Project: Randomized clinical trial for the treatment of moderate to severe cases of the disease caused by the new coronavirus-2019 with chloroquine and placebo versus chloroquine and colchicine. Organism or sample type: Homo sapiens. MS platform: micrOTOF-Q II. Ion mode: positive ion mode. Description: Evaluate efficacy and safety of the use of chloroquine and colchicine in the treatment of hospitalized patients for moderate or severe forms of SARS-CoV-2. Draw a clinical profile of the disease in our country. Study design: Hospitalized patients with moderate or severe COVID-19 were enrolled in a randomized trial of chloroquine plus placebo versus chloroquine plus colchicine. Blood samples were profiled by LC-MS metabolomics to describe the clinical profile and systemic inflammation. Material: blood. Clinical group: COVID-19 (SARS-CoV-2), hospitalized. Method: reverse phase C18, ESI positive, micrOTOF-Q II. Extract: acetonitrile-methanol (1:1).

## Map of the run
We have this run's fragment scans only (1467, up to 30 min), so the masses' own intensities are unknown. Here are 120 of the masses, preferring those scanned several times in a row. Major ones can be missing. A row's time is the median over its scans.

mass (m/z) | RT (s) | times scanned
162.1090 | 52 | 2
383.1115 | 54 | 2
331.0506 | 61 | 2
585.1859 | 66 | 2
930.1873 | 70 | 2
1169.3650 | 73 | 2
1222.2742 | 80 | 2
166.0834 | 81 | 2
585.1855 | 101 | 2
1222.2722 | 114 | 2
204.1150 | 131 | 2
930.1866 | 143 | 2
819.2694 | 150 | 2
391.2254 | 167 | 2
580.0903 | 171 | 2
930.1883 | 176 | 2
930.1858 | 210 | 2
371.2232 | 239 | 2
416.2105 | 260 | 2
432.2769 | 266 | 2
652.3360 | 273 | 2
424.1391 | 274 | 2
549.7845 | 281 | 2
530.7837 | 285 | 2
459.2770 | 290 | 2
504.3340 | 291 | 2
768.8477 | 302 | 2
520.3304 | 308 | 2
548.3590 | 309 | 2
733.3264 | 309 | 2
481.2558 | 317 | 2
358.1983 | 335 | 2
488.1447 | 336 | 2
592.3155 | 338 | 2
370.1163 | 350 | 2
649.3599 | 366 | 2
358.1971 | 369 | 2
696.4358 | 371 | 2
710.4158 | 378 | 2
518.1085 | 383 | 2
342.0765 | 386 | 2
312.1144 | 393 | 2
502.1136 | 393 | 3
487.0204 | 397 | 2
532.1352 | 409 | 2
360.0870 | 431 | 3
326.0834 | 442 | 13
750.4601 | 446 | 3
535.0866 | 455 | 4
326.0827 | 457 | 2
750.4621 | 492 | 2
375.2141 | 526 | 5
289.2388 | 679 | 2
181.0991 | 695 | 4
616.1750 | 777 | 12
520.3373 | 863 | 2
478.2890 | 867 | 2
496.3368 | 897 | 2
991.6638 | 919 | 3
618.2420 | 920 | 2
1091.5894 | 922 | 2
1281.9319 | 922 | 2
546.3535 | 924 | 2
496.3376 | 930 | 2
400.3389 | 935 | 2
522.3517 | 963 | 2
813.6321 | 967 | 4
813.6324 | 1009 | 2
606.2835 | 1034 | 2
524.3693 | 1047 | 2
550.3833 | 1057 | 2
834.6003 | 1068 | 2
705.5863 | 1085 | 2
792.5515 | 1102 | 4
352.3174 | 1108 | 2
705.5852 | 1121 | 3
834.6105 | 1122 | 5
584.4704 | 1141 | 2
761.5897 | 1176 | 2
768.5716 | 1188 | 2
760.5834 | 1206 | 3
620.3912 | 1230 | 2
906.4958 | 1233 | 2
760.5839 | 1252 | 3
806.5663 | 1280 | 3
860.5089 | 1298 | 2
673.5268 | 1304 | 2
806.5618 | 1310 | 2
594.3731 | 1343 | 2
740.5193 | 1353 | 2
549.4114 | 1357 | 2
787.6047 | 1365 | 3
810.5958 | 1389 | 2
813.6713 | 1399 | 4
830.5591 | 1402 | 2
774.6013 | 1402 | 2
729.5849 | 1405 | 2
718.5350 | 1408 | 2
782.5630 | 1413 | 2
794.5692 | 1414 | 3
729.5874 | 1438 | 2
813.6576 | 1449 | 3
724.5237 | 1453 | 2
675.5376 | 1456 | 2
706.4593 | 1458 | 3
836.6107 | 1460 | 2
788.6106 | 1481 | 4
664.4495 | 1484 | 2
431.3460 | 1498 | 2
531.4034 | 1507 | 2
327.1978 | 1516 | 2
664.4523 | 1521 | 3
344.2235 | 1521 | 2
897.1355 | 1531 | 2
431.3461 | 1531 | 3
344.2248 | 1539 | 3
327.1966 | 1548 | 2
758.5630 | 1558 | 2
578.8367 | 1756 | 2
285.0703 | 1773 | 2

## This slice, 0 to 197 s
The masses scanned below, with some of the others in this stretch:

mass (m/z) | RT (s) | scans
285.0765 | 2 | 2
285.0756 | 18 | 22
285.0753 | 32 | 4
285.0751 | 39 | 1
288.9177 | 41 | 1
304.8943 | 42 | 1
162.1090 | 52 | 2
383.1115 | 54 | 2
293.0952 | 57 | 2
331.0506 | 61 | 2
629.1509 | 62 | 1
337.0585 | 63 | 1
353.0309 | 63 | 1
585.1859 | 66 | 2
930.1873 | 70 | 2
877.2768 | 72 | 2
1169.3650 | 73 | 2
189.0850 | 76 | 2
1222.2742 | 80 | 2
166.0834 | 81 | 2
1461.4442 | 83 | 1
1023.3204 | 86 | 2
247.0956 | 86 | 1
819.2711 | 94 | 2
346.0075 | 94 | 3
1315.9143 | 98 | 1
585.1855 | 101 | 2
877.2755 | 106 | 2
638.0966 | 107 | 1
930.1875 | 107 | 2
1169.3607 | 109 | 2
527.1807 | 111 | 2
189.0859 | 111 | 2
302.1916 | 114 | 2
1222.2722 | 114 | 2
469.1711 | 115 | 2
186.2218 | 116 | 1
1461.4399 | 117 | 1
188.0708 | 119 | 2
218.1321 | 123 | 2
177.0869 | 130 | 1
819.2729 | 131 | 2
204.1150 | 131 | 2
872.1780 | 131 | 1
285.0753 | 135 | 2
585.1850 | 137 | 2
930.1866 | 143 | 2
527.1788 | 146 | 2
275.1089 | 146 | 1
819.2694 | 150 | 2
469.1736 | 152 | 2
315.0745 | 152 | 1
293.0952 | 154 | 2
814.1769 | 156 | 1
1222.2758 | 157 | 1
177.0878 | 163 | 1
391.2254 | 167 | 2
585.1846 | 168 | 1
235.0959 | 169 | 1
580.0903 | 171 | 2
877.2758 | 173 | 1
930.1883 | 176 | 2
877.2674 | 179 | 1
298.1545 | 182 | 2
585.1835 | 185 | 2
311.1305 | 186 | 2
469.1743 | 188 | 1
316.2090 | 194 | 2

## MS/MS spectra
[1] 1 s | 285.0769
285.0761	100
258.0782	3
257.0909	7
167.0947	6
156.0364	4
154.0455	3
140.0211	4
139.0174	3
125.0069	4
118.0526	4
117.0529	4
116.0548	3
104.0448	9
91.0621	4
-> Mass differences fit C5H7NO3 to 156.0364. Low-mass fragments fit 117.0529 C5H9O3+.

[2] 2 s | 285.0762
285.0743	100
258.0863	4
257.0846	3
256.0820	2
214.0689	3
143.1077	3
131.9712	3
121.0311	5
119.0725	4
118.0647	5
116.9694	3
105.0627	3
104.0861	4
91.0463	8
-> Low-mass fragments fit 143.1077 C8H15O2+.

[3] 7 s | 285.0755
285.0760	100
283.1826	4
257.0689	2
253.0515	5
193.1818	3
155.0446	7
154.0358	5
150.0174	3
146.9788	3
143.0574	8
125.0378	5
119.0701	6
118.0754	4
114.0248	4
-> Mass differences fit CH4O to 253.0515.

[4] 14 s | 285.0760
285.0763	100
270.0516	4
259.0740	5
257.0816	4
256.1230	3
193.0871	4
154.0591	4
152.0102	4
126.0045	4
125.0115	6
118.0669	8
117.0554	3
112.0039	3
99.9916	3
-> Mass differences fit CO to 257.0816. Low-mass fragments fit 112.0039 C4H2NO3+.

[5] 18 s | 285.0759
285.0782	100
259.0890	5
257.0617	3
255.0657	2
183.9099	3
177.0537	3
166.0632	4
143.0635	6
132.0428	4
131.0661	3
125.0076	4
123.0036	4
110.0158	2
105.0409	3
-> Mass differences fit CH2O to 255.0657.

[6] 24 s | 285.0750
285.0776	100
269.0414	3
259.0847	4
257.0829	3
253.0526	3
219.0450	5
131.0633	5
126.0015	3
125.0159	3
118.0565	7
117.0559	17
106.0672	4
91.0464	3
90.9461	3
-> Not annotated.

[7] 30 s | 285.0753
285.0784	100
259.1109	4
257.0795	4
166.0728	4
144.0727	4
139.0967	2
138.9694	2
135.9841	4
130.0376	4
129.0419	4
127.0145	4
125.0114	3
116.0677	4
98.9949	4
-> Mass differences fit CO to 257.0795.

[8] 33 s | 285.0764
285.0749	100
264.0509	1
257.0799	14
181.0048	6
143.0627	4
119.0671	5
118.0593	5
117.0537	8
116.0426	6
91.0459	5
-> Mass differences fit CO to 257.0799. Low-mass fragments fit 117.0537 C5H9O3+.

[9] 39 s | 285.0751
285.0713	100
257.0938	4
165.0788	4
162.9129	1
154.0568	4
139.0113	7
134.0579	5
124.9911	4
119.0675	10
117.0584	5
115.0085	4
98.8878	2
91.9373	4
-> Not annotated.

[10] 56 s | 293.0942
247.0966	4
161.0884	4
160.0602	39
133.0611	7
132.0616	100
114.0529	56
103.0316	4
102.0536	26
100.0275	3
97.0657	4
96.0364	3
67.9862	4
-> Likely EDTA, O=C(O)CN(CCN(CC(=O)O)CC(=O)O)CC(=O)O (C10H16N2O8, [M+H]+). Estimated probability 0.79.
Ranked candidates for C10H16N2O8 [M+H]+:
0.79 EDTA, O=C(O)CN(CCN(CC(=O)O)CC(=O)O)CC(=O)O
0.05 CC(=O)ON(CCN(CC(=O)O)CC(=O)O)CC(=O)O
0.05 O=CC(O)N(CCN(CC(=O)O)CC(=O)O)CC(=O)O
0.11 not listed
Fragment ions:
97.0657 C6H9O+
102.0536 C4H8NO2+
114.0529 C5H8NO2+
133.0611 C4H9N2O3+
160.0602 C6H10NO4+ (piece *CCN(CC(=O)O)CC(=O)O)

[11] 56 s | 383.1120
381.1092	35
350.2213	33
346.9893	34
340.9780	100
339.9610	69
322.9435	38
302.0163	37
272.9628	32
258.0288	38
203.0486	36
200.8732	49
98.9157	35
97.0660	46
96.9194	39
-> Mass differences fit C6H12O6 to 203.0486. Low-mass fragments fit 97.0660 C6H9O+.

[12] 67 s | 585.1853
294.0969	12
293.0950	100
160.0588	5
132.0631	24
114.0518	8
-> Composition C20H33N4O16+; not identified further. Estimated probability 0.98.

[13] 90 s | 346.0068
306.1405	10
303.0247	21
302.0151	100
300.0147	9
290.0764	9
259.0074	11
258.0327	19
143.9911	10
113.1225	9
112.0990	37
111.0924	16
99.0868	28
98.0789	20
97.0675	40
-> Mass differences fit CO2 to 302.0151. Low-mass fragments fit 111.0924 C6H11N2+.

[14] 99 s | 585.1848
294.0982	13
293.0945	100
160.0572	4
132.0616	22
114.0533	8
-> Composition C20H33N4O16+; not identified further. Estimated probability 0.98.

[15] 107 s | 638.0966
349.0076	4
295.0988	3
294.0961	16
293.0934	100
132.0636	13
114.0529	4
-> Low-mass fragments fit 132.0636 C5H10NO3+. Candidate ion formulas, none certain: C26H24NO18+, score 0.40; C30H24NO13S+, score 0.08.

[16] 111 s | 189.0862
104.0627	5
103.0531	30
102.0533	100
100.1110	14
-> Composition C7H13N2O4+; not identified further. Estimated probability 0.91.
Ranked candidates for C7H12N2O4 [M+H]+:
0.18 Aceglutamide, CC(=O)NC(CCC(N)=O)C(=O)O
0.82 not listed
Fragment ions:
102.0533 C4H8NO2+ (C3H5NO2 lost)

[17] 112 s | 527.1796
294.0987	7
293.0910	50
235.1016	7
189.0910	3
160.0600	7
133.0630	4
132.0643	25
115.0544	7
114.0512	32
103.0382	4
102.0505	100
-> Low-mass fragments fit 132.0643 C5H10NO3+. Candidate ion formulas, none certain: C25H32N2NaO7S+, score 0.08.

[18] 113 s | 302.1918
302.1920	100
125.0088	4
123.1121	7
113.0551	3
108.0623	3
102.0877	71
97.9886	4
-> Composition C15H28NO5+; not identified further. This scan alone may not settle the call.

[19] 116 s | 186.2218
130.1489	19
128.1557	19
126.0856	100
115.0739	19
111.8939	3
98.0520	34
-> Tentative composition C12H28N+. Some main peaks are unassigned, so the spectrum may be mixed.

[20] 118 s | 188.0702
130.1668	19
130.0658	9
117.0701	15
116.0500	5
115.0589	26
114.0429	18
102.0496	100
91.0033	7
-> Tentative composition C11H10NO2+. This scan alone may not settle the call. Some main peaks are unassigned, so the spectrum may be mixed.

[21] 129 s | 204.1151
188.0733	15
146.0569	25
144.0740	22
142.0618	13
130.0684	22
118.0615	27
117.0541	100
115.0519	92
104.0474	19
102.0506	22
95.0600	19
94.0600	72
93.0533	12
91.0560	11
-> Unknown.

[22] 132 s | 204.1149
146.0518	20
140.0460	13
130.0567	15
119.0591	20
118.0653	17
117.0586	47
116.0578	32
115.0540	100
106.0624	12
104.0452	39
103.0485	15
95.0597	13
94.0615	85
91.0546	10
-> Low-mass fragments fit 118.0653 C8H8N+, 115.0540 C9H7+, 91.0546 C7H7+.

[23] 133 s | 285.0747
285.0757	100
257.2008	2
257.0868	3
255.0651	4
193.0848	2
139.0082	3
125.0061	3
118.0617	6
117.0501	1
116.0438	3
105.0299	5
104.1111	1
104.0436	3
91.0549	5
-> Mass differences fit CH2O to 255.0651.

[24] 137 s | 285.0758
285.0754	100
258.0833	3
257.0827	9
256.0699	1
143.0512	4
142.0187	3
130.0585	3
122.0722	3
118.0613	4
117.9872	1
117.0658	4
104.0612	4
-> Tentative composition C16H13O5+.

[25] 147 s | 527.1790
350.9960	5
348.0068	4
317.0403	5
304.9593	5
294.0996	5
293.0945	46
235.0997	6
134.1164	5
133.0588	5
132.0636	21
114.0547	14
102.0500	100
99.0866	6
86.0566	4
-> Low-mass fragments fit 132.0636 C5H10NO3+, 114.0547 C5H8NO2+.

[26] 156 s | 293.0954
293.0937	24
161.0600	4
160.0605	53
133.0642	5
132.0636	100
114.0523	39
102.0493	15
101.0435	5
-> Likely EDTA, O=C(O)CN(CCN(CC(=O)O)CC(=O)O)CC(=O)O (C10H16N2O8, [M+H]+). Estimated probability 0.89.
Ranked candidates for C10H16N2O8 [M+H]+:
0.89 EDTA, O=C(O)CN(CCN(CC(=O)O)CC(=O)O)CC(=O)O
0.11 not listed
Fragment ions:
132.0636 C5H10NO3+
160.0605 C6H10NO4+ (piece *CCN(CC(=O)O)CC(=O)O)
293.0937 C10H17N2O8+ precursor

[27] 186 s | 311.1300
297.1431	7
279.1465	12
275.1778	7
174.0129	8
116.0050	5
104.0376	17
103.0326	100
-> Candidate ion formulas, none certain: C17H19N4S+, score 0.11.

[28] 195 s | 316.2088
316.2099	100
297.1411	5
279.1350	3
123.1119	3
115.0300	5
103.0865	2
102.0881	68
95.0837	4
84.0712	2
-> Tentative composition C16H30NO5+. This scan alone may not settle the call.

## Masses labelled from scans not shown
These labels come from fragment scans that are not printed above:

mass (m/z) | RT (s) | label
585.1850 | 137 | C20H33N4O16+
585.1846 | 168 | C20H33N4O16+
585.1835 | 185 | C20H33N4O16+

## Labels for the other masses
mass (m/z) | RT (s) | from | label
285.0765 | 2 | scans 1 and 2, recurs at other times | not assigned (perhaps background, or a peak's tail)
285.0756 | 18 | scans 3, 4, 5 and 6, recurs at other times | not assigned (perhaps background, or a peak's tail)
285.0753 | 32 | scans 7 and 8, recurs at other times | not assigned (perhaps background, or a peak's tail)
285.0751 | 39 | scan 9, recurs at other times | not assigned (perhaps background, or a peak's tail)
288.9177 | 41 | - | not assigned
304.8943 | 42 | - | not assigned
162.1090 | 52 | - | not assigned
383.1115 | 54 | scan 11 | not assigned
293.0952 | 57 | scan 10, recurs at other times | likely EDTA, C10H16N2O8 [M+H]+, usually a lab contaminant (perhaps background, or a peak's tail)
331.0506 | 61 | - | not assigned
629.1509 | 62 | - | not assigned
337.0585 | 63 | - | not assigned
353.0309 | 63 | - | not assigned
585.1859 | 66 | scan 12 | C20H33N4O16+
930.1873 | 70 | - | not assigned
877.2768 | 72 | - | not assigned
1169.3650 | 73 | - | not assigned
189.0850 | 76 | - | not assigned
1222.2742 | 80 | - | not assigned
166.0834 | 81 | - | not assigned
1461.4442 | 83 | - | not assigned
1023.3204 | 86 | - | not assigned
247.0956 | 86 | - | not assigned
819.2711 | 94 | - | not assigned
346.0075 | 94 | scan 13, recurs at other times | not assigned (perhaps background, or a peak's tail)
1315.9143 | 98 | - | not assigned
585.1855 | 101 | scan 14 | C20H33N4O16+
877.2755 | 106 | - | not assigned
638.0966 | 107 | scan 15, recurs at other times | not assigned (perhaps background, or a peak's tail)
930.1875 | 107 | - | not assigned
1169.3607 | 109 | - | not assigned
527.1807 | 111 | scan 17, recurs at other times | not assigned (perhaps background, or a peak's tail)
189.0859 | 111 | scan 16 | C7H13N2O4+
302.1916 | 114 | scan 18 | probably C15H28NO5+
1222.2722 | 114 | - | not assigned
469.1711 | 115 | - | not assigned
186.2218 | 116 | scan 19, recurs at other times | tentatively C12H28N+ (the spectrum may be mixed) (perhaps background, or a peak's tail)
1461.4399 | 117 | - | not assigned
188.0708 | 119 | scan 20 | tentatively C11H10NO2+ (the spectrum may be mixed)
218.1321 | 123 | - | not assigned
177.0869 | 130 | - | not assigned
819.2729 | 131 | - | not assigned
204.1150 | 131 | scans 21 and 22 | not assigned
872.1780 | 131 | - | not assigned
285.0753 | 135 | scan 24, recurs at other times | tentatively C16H13O5+ (perhaps background, or a peak's tail)
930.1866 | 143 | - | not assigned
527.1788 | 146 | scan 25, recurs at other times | not assigned (perhaps background, or a peak's tail)
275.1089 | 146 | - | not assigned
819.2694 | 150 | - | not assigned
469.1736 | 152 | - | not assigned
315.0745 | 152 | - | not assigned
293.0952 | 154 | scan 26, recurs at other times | likely EDTA, C10H16N2O8 [M+H]+, usually a lab contaminant (perhaps background, or a peak's tail)
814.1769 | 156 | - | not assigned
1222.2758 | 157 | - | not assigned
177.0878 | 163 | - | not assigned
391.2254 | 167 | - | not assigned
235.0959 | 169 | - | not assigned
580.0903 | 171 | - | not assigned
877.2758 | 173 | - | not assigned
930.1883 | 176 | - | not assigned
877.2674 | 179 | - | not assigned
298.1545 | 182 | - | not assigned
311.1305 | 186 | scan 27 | not assigned
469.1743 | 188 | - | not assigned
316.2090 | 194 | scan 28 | tentatively C16H30NO5+